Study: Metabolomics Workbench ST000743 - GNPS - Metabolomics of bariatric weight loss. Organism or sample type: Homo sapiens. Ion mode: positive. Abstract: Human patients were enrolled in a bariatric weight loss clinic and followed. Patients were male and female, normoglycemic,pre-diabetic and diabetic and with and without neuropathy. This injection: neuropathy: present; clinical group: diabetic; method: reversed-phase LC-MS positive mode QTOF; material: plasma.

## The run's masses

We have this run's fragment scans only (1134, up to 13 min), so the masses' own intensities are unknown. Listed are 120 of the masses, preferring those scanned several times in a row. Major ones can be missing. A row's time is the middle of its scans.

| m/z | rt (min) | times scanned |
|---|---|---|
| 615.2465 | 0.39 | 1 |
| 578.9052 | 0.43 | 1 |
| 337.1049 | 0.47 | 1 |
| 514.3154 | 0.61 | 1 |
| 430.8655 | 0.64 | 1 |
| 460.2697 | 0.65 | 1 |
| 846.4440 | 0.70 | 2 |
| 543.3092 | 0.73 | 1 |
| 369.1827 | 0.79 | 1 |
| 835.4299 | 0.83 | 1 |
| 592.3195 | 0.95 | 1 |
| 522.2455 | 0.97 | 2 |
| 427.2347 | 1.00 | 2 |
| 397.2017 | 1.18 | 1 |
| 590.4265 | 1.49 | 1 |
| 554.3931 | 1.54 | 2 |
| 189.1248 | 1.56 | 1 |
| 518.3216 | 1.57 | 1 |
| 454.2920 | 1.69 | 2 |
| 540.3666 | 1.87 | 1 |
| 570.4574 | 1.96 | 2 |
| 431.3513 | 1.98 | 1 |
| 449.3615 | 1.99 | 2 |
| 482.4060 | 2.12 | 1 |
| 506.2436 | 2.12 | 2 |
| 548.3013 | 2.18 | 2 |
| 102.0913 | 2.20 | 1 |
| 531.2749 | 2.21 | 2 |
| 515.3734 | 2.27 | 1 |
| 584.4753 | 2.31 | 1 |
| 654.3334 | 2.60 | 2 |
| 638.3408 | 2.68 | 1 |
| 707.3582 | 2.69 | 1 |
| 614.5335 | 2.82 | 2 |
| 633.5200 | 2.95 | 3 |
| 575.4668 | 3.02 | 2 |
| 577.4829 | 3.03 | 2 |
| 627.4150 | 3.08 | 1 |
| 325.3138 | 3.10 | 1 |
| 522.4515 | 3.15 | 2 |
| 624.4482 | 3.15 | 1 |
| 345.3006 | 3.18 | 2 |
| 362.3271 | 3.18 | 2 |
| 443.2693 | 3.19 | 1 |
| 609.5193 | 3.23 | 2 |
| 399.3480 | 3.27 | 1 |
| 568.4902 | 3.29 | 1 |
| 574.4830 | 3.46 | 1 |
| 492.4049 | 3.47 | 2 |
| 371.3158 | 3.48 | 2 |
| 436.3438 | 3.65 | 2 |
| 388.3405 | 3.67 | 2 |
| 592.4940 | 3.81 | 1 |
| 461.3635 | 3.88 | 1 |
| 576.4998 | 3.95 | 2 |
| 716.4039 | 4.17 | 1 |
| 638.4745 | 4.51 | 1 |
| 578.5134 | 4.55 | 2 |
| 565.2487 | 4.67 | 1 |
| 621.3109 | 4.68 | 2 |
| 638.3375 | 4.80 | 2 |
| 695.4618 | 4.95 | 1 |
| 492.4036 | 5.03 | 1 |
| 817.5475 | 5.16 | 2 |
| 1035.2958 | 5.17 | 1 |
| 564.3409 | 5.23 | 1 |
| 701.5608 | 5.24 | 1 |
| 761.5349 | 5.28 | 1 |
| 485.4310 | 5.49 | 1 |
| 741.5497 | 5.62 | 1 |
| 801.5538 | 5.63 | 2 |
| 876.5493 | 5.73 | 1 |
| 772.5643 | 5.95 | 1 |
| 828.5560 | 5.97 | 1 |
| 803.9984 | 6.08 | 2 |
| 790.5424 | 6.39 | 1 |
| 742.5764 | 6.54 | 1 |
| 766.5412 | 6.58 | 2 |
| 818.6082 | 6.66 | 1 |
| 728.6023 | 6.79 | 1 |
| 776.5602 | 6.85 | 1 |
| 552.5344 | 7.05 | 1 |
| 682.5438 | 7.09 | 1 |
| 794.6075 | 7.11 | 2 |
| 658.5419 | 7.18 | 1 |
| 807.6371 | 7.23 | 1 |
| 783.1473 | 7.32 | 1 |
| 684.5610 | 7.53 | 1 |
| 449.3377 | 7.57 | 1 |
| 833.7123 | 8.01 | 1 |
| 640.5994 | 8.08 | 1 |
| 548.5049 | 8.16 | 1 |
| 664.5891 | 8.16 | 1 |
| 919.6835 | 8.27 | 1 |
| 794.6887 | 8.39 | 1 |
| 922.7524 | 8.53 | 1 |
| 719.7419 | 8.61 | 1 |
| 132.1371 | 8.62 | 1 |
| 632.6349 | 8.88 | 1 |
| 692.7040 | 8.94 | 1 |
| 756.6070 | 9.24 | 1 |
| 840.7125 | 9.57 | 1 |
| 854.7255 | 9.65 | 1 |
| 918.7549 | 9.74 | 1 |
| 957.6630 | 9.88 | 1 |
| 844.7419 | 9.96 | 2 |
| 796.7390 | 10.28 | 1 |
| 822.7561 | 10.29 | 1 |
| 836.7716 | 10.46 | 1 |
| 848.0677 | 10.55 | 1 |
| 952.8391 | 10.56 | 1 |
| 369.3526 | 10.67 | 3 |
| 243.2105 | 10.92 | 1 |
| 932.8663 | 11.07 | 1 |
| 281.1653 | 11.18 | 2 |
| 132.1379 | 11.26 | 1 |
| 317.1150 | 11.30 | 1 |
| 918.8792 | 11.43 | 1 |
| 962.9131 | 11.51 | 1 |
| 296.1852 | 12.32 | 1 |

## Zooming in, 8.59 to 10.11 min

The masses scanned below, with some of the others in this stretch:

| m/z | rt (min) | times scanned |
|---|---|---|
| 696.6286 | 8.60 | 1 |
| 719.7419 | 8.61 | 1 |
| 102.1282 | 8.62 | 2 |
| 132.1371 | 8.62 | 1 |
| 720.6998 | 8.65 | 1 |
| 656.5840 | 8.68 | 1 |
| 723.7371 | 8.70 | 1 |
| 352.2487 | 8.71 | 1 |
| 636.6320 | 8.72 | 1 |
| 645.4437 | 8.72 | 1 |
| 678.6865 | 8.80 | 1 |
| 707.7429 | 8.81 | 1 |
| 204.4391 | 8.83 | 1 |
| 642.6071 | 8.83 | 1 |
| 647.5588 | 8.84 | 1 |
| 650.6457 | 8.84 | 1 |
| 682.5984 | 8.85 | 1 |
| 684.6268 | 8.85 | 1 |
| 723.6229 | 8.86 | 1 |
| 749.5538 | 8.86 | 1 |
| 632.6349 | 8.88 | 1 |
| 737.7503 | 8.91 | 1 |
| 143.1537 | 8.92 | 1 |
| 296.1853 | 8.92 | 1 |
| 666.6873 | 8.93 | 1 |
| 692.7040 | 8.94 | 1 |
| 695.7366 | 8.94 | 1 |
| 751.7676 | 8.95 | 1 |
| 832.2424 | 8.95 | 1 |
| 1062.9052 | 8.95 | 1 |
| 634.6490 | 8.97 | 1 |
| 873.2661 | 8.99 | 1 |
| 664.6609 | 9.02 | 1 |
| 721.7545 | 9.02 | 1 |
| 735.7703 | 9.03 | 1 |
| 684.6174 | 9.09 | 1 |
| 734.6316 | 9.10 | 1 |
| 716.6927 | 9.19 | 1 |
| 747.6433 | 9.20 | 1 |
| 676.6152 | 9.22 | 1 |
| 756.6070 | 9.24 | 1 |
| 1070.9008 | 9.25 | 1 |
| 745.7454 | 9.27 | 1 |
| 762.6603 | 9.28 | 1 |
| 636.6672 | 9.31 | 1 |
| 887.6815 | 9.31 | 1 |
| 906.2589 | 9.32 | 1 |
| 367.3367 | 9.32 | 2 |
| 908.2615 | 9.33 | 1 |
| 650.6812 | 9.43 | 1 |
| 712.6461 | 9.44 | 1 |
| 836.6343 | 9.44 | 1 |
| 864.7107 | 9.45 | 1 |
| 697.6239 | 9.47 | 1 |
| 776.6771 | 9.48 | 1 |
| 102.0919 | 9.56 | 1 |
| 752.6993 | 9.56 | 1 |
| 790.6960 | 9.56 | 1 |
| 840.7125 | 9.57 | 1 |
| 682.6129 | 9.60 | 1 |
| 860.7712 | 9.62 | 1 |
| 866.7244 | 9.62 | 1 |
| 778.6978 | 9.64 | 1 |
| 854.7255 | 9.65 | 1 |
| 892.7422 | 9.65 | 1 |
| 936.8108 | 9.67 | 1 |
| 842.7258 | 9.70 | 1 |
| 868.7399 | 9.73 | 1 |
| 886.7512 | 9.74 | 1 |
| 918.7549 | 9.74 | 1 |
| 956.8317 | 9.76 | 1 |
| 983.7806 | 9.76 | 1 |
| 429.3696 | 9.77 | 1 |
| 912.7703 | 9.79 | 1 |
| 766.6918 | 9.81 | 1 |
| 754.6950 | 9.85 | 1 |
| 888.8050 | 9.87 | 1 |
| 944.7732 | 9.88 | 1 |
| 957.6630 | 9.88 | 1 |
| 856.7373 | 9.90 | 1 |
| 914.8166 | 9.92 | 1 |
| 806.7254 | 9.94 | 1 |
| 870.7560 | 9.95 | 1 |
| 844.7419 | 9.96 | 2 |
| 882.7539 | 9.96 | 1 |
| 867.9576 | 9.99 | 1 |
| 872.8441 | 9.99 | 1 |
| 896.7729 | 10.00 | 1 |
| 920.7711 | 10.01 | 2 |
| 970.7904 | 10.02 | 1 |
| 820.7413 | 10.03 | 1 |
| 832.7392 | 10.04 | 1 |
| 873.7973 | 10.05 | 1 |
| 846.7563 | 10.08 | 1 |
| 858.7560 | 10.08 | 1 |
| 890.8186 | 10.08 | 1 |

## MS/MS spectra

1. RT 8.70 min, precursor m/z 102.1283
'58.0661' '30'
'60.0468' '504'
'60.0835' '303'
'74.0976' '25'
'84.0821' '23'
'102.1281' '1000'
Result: Tentative composition C6H16N+.

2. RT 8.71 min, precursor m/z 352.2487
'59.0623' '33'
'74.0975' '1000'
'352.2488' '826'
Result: The ion is C20H34NO4+. This scan alone may not settle the call.

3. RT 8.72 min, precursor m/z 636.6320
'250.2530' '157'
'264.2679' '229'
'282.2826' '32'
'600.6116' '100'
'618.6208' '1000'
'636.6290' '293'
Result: The ion is C41H82NO3+. Class: Sphingolipids.
Peak assignments:
- 250.2530 C17H32N+
- 264.2679 C18H34N+
- 600.6116 C41H78NO+ loss of 2 H2O
- 618.6208 C41H80NO2+ loss of H2O
- 636.6290 C41H82NO3+ precursor

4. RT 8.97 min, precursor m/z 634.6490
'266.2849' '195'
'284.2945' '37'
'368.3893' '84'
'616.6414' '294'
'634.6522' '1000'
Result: The ion is C42H84NO2+.
Peak assignments:
- 266.2849 C18H36N+
- 284.2945 C18H38NO+
- 368.3893 C24H50NO+
- 616.6414 C42H82NO+ loss of H2O
- 634.6522 C42H84NO2+ precursor

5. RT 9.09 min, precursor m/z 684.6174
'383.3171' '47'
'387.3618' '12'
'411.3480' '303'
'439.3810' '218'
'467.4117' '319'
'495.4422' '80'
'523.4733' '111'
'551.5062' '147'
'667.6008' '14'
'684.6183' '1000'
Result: The ion is C41H82NO6+. Class: Glycerolipids.
Peak assignments:
- 383.3171 C23H43O4+
- 411.3480 C25H47O4+
- 439.3810 C27H51O4+
- 467.4117 C29H55O4+
- 495.4422 C31H59O4+
- 523.4733 C33H63O4+
- 684.6183 C41H82NO6+ precursor

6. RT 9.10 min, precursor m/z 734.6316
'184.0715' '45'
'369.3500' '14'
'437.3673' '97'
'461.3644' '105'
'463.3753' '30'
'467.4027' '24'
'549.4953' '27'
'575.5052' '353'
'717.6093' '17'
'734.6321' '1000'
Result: Tentative composition C45H84NO6+.
Peak assignments:
- 369.3500 C27H45+
- 461.3644 C29H49O4+
- 463.3753 C29H51O4+
- 575.5052 C37H67O4+
- 734.6321 C45H84NO6+ precursor

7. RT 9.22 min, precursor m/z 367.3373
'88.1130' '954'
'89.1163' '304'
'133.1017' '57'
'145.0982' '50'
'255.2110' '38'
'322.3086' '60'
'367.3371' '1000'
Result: By mass alone: 133.1017 C10H13+, 88.1130 C5H14N+.

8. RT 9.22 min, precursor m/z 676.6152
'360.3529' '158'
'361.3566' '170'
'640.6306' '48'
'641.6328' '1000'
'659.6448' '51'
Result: Reads as inorganic or metal-containing ion.

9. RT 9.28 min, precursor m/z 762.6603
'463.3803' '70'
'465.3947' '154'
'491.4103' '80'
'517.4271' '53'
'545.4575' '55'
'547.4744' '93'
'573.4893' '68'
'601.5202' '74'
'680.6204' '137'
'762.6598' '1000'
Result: The ion is C47H88NO6+. Class: Glycerolipids.
Peak assignments:
- 463.3803 C29H51O4+
- 465.3947 C29H53O4+
- 491.4103 C31H55O4+
- 517.4271 C33H57O4+
- 545.4575 C35H61O4+
- 547.4744 C35H63O4+
- 573.4893 C37H65O4+
- 601.5202 C39H69O4+
- 680.6204 C42H82NO5+ loss of C5H6O
- 762.6598 C47H88NO6+ precursor

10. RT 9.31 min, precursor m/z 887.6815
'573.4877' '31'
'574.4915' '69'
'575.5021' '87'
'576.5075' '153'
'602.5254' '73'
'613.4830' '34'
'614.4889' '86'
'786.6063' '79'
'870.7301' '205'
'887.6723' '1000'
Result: Tentative composition C55H92NaO7+. Another ion of the same compound would help confirm this.

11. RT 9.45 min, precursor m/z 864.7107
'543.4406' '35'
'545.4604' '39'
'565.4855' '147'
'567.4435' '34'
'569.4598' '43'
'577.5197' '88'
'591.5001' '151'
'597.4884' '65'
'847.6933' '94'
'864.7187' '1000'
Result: Formula only (level 4): ion C55H94NO6+; adduct uncertain.
Peak assignments:
- 543.4406 C35H59O4+
- 545.4604 C38H59NO+•
- 567.4435 C37H59O4+
- 569.4598 C37H61O4+
- 577.5197 C37H69O4+
- 591.5001 C37H67O5+
- 597.4884 C39H65O4+

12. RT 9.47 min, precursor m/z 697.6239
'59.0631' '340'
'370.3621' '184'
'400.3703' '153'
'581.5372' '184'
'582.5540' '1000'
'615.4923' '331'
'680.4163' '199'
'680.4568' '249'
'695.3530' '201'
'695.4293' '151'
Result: Tentative composition C45H81N2O3+. Another ion of the same compound would help confirm this.

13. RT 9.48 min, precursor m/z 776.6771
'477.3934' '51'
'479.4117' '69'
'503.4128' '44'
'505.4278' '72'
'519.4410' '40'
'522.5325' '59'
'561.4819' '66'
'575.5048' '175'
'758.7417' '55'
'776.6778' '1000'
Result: [M+NH4]+ of TG 45:3, C48H86O6 (rule-based lipid annotation).
Peak assignments:
- 477.3934 C30H53O4+
- 479.4117 C30H55O4+
- 503.4128 C32H55O4+
- 505.4278 C32H57O4+
- 519.4410 C33H59O4+
- 575.5048 C37H67O4+
- 776.6778 C48H90NO6+ precursor

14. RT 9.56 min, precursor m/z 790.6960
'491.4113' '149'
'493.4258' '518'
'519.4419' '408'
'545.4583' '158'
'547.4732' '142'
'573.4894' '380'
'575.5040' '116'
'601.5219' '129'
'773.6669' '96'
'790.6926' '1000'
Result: triacylglycerol; TG 46:3; C49H88O6; [M+NH4]+.
Peak assignments:
- 491.4113 C31H55O4+
- 493.4258 C31H57O4+
- 519.4419 C33H59O4+
- 545.4583 C35H61O4+
- 547.4732 C35H63O4+
- 573.4894 C37H65O4+
- 575.5040 C37H67O4+
- 601.5219 C39H69O4+
- 773.6669 C49H89O6+ loss of NH3
- 790.6926 C49H92NO6+ precursor

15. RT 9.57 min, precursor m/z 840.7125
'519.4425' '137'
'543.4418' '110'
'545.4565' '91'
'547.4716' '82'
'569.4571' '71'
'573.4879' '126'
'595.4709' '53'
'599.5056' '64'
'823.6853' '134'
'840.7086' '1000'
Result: Lipid: TG 50:6 (C53H90O6, [M+NH4]+). Only the total of carbons and double bonds is known.
Peak assignments:
- 519.4425 C33H59O4+
- 543.4418 C35H59O4+
- 545.4565 C35H61O4+
- 547.4716 C35H63O4+
- 569.4571 C37H61O4+
- 573.4879 C37H65O4+
- 595.4709 C39H63O4+
- 599.5056 C39H67O4+
- 823.6853 C53H91O6+ loss of NH3
- 840.7086 C53H94NO6+ precursor

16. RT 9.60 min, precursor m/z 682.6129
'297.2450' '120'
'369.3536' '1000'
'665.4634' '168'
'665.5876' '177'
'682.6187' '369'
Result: Lipid CE 18:2;O (C45H76O3, [M+NH4]+); chains and positions are not fixed.
Peak assignments:
- 297.2450 C21H31N+•
- 369.3536 C27H45+
- 665.5876 C45H77O3+ loss of NH3
- 682.6187 C45H80NO3+ precursor

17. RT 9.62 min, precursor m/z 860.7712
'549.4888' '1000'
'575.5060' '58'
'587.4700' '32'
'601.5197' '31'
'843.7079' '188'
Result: Likely formula C54H98O6 ([M+NH4]+, ion C54H102NO6+). Class: Glycerolipids.
Peak assignments:
- 549.4888 C35H65O4+
- 575.5060 C37H67O4+

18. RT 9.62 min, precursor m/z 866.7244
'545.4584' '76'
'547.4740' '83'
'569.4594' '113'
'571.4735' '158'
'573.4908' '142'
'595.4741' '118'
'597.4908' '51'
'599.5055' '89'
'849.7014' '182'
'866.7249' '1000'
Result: The ion is C55H96NO6+. Class: Glycerolipids.
Peak assignments:
- 545.4584 C35H61O4+
- 547.4740 C35H63O4+
- 569.4594 C37H61O4+
- 571.4735 C37H63O4+
- 595.4741 C39H63O4+
- 597.4908 C39H65O4+
- 599.5055 C39H67O4+
- 849.7014 C55H93O6+ loss of NH3
- 866.7249 C55H96NO6+ precursor

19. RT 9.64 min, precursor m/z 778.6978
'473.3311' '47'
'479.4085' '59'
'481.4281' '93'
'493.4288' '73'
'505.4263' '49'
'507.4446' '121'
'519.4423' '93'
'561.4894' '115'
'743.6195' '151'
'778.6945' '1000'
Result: [M+NH4]+ of TG 45:2, C48H88O6 (rule-based lipid annotation).
Peak assignments:
- 479.4085 C30H55O4+
- 481.4281 C30H57O4+
- 505.4263 C32H57O4+
- 519.4423 C33H59O4+
- 561.4894 C36H65O4+
- 778.6945 C48H92NO6+ precursor

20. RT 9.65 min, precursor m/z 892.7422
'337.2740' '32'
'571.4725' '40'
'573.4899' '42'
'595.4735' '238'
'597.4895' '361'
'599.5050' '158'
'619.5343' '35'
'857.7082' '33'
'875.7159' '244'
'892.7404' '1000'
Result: [M+NH4]+ of TG 54:8, C57H94O6 (rule-based lipid annotation).
Peak assignments:
- 337.2740 C21H37O3+
- 571.4725 C37H63O4+
- 573.4899 C37H65O4+
- 595.4735 C39H63O4+
- 597.4895 C39H65O4+
- 599.5050 C39H67O4+
- 875.7159 C57H95O6+ loss of NH3
- 892.7404 C57H98NO6+ precursor

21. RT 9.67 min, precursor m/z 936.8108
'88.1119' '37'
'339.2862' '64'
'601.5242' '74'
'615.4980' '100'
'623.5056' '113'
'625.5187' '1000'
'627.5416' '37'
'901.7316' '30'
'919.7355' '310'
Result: Likely formula C60H102O6 ([M+NH4]+, ion C60H106NO6+).
Peak assignments:
- 615.4980 C39H67O5+
- 623.5056 C41H67O4+
- 625.5187 C41H69O4+

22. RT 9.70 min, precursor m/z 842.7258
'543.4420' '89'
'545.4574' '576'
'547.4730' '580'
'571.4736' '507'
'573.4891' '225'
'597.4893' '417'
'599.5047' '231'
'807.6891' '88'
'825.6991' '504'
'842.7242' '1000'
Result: triacylglycerol; TG 50:5; C53H92O6; [M+NH4]+.
Peak assignments:
- 543.4420 C35H59O4+
- 545.4574 C35H61O4+
- 547.4730 C35H63O4+
- 571.4736 C37H63O4+
- 573.4891 C37H65O4+
- 597.4893 C39H65O4+
- 599.5047 C39H67O4+
- 807.6891 C53H91O5+ loss of H2O + NH3
- 825.6991 C53H93O6+ loss of NH3
- 842.7242 C53H96NO6+ precursor

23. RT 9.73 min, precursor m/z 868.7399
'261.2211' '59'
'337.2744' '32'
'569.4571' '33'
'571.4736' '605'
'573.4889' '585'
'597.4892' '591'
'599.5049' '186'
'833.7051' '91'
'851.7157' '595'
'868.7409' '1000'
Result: Level 3: TG 52:6 | C55H94O6 | [M+NH4]+.
Peak assignments:
- 261.2211 C18H29O+
- 337.2744 C21H37O3+
- 569.4571 C37H61O4+
- 571.4736 C37H63O4+
- 573.4889 C37H65O4+
- 597.4892 C39H65O4+
- 599.5049 C39H67O4+
- 833.7051 C55H93O5+ loss of H2O + NH3
- 851.7157 C55H95O6+ loss of NH3
- 868.7409 C55H98NO6+ precursor

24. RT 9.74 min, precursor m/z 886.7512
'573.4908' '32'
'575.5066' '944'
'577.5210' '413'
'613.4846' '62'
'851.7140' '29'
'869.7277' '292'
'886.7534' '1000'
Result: Tentative composition C55H100NO7+.
Peak assignments:
- 575.5066 C37H67O4+
- 577.5210 C37H69O4+
- 613.4846 C39H65O5+
- 869.7277 C55H97O7+ loss of NH3
- 886.7534 C55H100NO7+ precursor

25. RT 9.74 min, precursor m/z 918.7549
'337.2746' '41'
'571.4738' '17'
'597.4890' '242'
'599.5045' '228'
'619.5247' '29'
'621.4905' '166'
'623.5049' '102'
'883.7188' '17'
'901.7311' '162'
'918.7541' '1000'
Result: Level 3: TG 56:9 | C59H96O6 | [M+NH4]+.
Peak assignments:
- 337.2746 C21H37O3+
- 571.4738 C37H63O4+
- 597.4890 C39H65O4+
- 599.5045 C39H67O4+
- 621.4905 C41H65O4+
- 623.5049 C41H67O4+
- 883.7188 C59H95O5+ loss of H2O + NH3
- 901.7311 C59H97O6+ loss of NH3
- 918.7541 C59H100NO6+ precursor

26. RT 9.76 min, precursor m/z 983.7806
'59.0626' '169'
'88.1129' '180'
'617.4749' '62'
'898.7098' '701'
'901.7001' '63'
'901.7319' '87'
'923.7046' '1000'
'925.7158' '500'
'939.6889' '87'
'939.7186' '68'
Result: Tentative composition C63H103N2O6+. Another ion of the same compound would help confirm this.
Peak assignments:
- 88.1129 C5H14N+
- 617.4749 C38H65O6+
- 898.7098 C62H92NO3+
- 901.7001 C57H93N2O6+ loss of C6H10
- 901.7319 C59H97O6+ loss of C4H6N2
- 923.7046 C60H93NO6+•
- 925.7158 C60H95NO6+•
- 939.7186 C60H95N2O6+ loss of C3H8

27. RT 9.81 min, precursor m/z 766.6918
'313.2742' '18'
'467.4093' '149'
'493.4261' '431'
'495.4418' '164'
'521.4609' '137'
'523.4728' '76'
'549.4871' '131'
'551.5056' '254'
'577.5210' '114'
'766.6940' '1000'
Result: Level 3: TG 44:1 | C47H88O6 | [M+NH4]+.
Peak assignments:
- 313.2742 C19H37O3+
- 467.4093 C29H55O4+
- 493.4261 C31H57O4+
- 495.4418 C31H59O4+
- 523.4728 C33H63O4+
- 549.4871 C35H65O4+
- 551.5056 C35H67O4+
- 577.5210 C37H69O4+
- 766.6940 C47H92NO6+ precursor

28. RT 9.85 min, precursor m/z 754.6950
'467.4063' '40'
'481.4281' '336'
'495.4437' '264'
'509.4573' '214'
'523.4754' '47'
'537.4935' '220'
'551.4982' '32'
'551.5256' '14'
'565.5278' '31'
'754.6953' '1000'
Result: Lipid: TG 43:0 (C46H88O6, [M+NH4]+). Only the total of carbons and double bonds is known.
Peak assignments:
- 481.4281 C30H57O4+
- 495.4437 C31H59O4+
- 509.4573 C32H61O4+
- 523.4754 C33H63O4+
- 754.6953 C46H92NO6+ precursor

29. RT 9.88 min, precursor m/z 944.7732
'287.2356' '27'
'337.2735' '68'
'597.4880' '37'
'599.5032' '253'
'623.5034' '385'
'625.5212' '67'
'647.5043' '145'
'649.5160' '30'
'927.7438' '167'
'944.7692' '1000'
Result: [M+NH4]+ of TG 58:10, C61H98O6 (rule-based lipid annotation).
Peak assignments:
- 287.2356 C20H31O+
- 337.2735 C21H37O3+
- 597.4880 C39H65O4+
- 599.5032 C39H67O4+
- 623.5034 C41H67O4+
- 625.5212 C41H69O4+
- 647.5043 C43H67O4+
- 649.5160 C43H69O4+
- 927.7438 C61H99O6+ loss of NH3
- 944.7692 C61H102NO6+ precursor

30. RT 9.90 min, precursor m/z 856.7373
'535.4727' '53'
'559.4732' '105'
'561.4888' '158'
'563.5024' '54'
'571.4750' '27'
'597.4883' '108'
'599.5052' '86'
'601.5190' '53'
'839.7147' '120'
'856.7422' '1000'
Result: Lipid: TG 51:5 (C54H94O6, [M+NH4]+). Sum composition; the individual chains are not resolved.
Peak assignments:
- 535.4727 C34H63O4+
- 559.4732 C36H63O4+
- 561.4888 C36H65O4+
- 563.5024 C36H67O4+
- 571.4750 C37H63O4+
- 597.4883 C39H65O4+
- 599.5052 C39H67O4+
- 601.5190 C39H69O4+
- 839.7147 C54H95O6+ loss of NH3
- 856.7422 C54H98NO6+ precursor

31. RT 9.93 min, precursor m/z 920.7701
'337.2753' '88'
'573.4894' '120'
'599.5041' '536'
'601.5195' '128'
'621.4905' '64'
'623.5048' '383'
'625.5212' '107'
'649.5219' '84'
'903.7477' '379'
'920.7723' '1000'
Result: triacylglycerol; TG 56:8; C59H98O6; [M+NH4]+.
Peak assignments:
- 337.2753 C21H37O3+
- 573.4894 C37H65O4+
- 599.5041 C39H67O4+
- 601.5195 C39H69O4+
- 621.4905 C41H65O4+
- 623.5048 C41H67O4+
- 625.5212 C41H69O4+
- 649.5219 C43H69O4+
- 903.7477 C59H99O6+ loss of NH3
- 920.7723 C59H102NO6+ precursor

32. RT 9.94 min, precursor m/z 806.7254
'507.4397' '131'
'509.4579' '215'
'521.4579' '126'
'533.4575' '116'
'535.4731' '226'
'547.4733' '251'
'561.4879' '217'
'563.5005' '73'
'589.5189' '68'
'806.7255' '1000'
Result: triacylglycerol; TG 47:2; C50H92O6; [M+NH4]+.
Peak assignments:
- 507.4397 C32H59O4+
- 509.4579 C32H61O4+
- 521.4579 C33H61O4+
- 533.4575 C34H61O4+
- 535.4731 C34H63O4+
- 547.4733 C35H63O4+
- 561.4879 C36H65O4+
- 563.5005 C36H67O4+
- 589.5189 C38H69O4+
- 806.7255 C50H96NO6+ precursor

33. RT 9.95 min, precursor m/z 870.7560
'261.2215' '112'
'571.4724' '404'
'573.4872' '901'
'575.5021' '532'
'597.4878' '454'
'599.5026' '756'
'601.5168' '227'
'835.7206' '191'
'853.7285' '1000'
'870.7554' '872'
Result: Lipid: TG 52:5 (C55H96O6, [M+NH4]+).
Peak assignments:
- 261.2215 C18H29O+
- 571.4724 C37H63O4+
- 573.4872 C37H65O4+
- 575.5021 C37H67O4+
- 597.4878 C39H65O4+
- 599.5026 C39H67O4+
- 601.5168 C39H69O4+
- 835.7206 C55H95O5+ loss of H2O + NH3
- 853.7285 C55H97O6+ loss of NH3
- 870.7554 C55H100NO6+ precursor

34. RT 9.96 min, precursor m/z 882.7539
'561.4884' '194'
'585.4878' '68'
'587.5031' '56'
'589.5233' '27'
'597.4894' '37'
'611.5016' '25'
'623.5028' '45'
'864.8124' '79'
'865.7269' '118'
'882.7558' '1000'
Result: Level 3: TG 53:6 | C56H96O6 | [M+NH4]+.
Peak assignments:
- 561.4884 C36H65O4+
- 585.4878 C38H65O4+
- 587.5031 C38H67O4+
- 589.5233 C41H67NO+•
- 597.4894 C39H65O4+
- 611.5016 C40H67O4+
- 623.5028 C41H67O4+
- 865.7269 C56H97O6+ loss of NH3
- 882.7558 C56H100NO6+ precursor

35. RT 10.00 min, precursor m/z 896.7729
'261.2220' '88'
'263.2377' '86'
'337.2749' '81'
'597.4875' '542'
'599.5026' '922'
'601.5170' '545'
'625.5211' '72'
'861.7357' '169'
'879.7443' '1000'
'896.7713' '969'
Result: [M+NH4]+ of TG 54:6, C57H98O6 (rule-based lipid annotation).
Peak assignments:
- 261.2220 C18H29O+
- 263.2377 C18H31O+
- 337.2749 C21H37O3+
- 597.4875 C39H65O4+
- 599.5026 C39H67O4+
- 601.5170 C39H69O4+
- 625.5211 C41H69O4+
- 861.7357 C57H97O5+ loss of H2O + NH3
- 879.7443 C57H99O6+ loss of NH3
- 896.7713 C57H102NO6+ precursor

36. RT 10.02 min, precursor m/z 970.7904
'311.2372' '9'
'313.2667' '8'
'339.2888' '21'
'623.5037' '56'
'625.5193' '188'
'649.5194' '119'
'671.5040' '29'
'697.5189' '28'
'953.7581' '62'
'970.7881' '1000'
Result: Level 3: TG 60:11 | C63H100O6 | [M+NH4]+. Only the total of carbons and double bonds is known.
Peak assignments:
- 311.2372 C22H31O+
- 339.2888 C21H39O3+
- 623.5037 C41H67O4+
- 625.5193 C41H69O4+
- 649.5194 C43H69O4+
- 671.5040 C45H67O4+
- 697.5189 C47H69O4+
- 953.7581 C63H101O6+ loss of NH3
- 970.7881 C63H104NO6+ precursor

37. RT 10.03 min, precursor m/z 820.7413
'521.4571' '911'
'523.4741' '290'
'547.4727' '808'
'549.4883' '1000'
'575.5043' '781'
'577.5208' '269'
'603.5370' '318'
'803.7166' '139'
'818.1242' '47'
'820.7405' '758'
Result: Lipid: TG 48:2 (C51H94O6, [M+NH4]+). Only the total of carbons and double bonds is known.
Peak assignments:
- 521.4571 C33H61O4+
- 523.4741 C33H63O4+
- 547.4727 C35H63O4+
- 549.4883 C35H65O4+
- 575.5043 C37H67O4+
- 577.5208 C37H69O4+
- 603.5370 C39H71O4+
- 803.7166 C51H95O6+ loss of NH3
- 820.7405 C51H98NO6+ precursor

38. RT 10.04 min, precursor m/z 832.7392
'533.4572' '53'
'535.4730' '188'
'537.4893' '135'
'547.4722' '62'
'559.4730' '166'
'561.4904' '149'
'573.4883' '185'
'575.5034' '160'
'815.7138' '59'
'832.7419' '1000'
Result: Level 3: TG 49:3 | C52H94O6 | [M+NH4]+.
Peak assignments:
- 533.4572 C34H61O4+
- 535.4730 C34H63O4+
- 537.4893 C34H65O4+
- 547.4722 C35H63O4+
- 559.4730 C36H63O4+
- 561.4904 C36H65O4+
- 573.4883 C37H65O4+
- 575.5034 C37H67O4+
- 815.7138 C52H95O6+ loss of NH3
- 832.7419 C52H98NO6+ precursor

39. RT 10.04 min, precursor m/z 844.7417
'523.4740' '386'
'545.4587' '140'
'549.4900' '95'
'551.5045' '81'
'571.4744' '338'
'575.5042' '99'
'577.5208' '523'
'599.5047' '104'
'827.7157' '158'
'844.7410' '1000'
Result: Lipid: TG 50:4 (C53H94O6, [M+NH4]+).
Peak assignments:
- 523.4740 C33H63O4+
- 545.4587 C35H61O4+
- 549.4900 C35H65O4+
- 551.5045 C35H67O4+
- 571.4744 C37H63O4+
- 575.5042 C37H67O4+
- 577.5208 C37H69O4+
- 599.5047 C39H67O4+
- 827.7157 C53H95O6+ loss of NH3
- 844.7410 C53H98NO6+ precursor

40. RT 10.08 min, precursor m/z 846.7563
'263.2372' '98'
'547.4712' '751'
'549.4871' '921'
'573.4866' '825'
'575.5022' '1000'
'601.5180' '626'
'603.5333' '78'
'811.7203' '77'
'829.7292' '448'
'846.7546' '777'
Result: Lipid: TG 50:3 (C53H96O6, [M+NH4]+). Only the total of carbons and double bonds is known.
Peak assignments:
- 263.2372 C18H31O+
- 547.4712 C35H63O4+
- 549.4871 C35H65O4+
- 573.4866 C37H65O4+
- 575.5022 C37H67O4+
- 601.5180 C39H69O4+
- 603.5333 C39H71O4+
- 811.7203 C53H95O5+ loss of H2O + NH3
- 829.7292 C53H97O6+ loss of NH3
- 846.7546 C53H100NO6+ precursor

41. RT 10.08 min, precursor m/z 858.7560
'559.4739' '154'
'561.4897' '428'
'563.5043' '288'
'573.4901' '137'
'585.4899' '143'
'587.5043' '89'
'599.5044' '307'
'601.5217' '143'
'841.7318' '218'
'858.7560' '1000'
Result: [M+NH4]+ of TG 51:4, C54H96O6 (rule-based lipid annotation).
Peak assignments:
- 559.4739 C36H63O4+
- 561.4897 C36H65O4+
- 563.5043 C36H67O4+
- 573.4901 C37H65O4+
- 585.4899 C38H65O4+
- 587.5043 C38H67O4+
- 599.5044 C39H67O4+
- 601.5217 C39H69O4+
- 841.7318 C54H97O6+ loss of NH3
- 858.7560 C54H100NO6+ precursor

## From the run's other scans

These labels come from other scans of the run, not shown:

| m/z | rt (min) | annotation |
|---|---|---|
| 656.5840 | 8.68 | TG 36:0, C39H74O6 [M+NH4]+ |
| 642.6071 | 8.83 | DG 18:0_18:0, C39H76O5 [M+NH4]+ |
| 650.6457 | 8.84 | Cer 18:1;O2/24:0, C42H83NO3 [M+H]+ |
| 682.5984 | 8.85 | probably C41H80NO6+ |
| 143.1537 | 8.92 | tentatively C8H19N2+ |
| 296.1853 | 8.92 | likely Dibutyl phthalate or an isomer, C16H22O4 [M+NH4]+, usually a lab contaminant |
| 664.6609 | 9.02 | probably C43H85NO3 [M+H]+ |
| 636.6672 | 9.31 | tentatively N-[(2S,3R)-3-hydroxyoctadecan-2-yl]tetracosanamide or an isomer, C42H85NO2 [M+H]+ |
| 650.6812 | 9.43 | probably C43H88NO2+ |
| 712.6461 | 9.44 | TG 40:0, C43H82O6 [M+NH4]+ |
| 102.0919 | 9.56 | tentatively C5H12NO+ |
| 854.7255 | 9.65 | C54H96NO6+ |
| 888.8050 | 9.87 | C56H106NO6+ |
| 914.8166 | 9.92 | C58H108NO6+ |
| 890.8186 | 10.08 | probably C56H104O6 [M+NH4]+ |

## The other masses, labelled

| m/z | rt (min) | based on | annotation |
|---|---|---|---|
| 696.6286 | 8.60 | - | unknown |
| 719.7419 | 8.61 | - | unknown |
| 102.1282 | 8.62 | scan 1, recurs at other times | tentatively C6H16N+ (perhaps background, or a peak's tail) |
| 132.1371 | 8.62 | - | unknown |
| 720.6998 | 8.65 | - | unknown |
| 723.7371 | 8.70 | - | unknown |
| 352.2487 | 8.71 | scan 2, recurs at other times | probably C20H34NO4+ (perhaps background, or a peak's tail) |
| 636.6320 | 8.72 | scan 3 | C41H82NO3+ |
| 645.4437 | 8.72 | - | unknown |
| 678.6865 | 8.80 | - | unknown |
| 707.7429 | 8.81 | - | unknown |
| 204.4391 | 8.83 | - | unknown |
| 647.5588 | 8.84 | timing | probably [M+Na]+ of the molecule that gives 642.6071 (DG 18:0_18:0) |
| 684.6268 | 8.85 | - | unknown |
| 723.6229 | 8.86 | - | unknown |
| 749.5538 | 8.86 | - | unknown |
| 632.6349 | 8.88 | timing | probably [M+H-H2O]+ of the molecule that gives 650.6457 (Cer 18:1;O2/24:0) |
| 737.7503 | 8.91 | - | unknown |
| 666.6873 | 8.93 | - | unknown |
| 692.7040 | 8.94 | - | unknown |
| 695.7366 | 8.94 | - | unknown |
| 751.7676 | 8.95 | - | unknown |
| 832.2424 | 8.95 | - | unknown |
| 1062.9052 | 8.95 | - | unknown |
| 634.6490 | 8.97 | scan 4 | C42H84NO2+ |
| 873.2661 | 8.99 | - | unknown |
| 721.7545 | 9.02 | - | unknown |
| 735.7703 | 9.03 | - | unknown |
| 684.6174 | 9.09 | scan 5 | C41H82NO6+ |
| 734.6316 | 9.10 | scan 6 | tentatively C45H84NO6+ |
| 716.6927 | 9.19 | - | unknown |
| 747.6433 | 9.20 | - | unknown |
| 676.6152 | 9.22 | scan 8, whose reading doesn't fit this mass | unknown |
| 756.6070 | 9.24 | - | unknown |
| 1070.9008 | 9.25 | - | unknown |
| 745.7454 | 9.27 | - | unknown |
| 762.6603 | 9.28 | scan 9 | C47H88NO6+ |
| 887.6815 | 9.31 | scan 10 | tentatively C55H92NaO7+ |
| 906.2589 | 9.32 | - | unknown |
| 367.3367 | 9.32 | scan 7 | unknown |
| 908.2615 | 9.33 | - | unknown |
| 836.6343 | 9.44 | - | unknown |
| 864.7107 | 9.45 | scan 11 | C55H94NO6+ |
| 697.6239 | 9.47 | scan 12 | tentatively C45H81N2O3+ |
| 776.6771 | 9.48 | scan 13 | TG 45:3, C48H86O6 [M+NH4]+ |
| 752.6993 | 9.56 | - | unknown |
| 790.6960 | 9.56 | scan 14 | TG 46:3, C49H88O6 [M+NH4]+ |
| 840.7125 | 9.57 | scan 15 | TG 50:6, C53H90O6 [M+NH4]+ |
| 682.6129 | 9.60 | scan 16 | CE 18:2;O, C45H76O3 [M+NH4]+ |
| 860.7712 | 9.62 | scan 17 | probably C54H98O6 [M+NH4]+ |
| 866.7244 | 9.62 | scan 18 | C55H96NO6+ |
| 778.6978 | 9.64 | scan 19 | TG 45:2, C48H88O6 [M+NH4]+ |
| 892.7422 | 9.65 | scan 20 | TG 54:8, C57H94O6 [M+NH4]+ |
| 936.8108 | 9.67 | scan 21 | probably C60H102O6 [M+NH4]+ |
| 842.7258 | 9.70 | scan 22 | TG 50:5, C53H92O6 [M+NH4]+ |
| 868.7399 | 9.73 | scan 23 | TG 52:6, C55H94O6 [M+NH4]+ |
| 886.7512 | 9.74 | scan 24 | tentatively C55H100NO7+ |
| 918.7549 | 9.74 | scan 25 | TG 56:9, C59H96O6 [M+NH4]+ |
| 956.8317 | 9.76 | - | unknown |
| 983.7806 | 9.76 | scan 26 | tentatively C63H103N2O6+ |
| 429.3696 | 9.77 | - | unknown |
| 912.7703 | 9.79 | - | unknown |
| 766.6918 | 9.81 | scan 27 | TG 44:1, C47H88O6 [M+NH4]+ |
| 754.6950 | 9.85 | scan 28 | TG 43:0, C46H88O6 [M+NH4]+ |
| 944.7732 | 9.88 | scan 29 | TG 58:10, C61H98O6 [M+NH4]+ |
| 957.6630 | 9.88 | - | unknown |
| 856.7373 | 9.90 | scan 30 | TG 51:5, C54H94O6 [M+NH4]+ |
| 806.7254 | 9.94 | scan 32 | TG 47:2, C50H92O6 [M+NH4]+ |
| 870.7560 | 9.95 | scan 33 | TG 52:5, C55H96O6 [M+NH4]+ |
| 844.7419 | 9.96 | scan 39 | TG 50:4, C53H94O6 [M+NH4]+ |
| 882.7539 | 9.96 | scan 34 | TG 53:6, C56H96O6 [M+NH4]+ |
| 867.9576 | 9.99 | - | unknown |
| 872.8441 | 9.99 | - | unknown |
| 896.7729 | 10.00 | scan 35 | TG 54:6, C57H98O6 [M+NH4]+ |
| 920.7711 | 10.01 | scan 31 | TG 56:8, C59H98O6 [M+NH4]+ |
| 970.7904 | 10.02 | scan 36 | TG 60:11, C63H100O6 [M+NH4]+ |
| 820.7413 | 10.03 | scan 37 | TG 48:2, C51H94O6 [M+NH4]+ |
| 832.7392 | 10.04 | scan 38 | TG 49:3, C52H94O6 [M+NH4]+ |
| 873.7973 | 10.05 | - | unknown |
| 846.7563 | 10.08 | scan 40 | TG 50:3, C53H96O6 [M+NH4]+ |
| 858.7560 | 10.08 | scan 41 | TG 51:4, C54H96O6 [M+NH4]+ |

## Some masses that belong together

- At 8.83 min, 2 masses probably come from one molecule, DG 18:0_18:0 (C39H76O5): 642.6071 [M+NH4]+ and 647.5588 [M+Na]+.
- At 8.84 min, 2 masses probably come from one molecule, Cer 18:1;O2/24:0 (C42H83NO3): 650.6457 [M+H]+ and 632.6349 [M+H-H2O]+.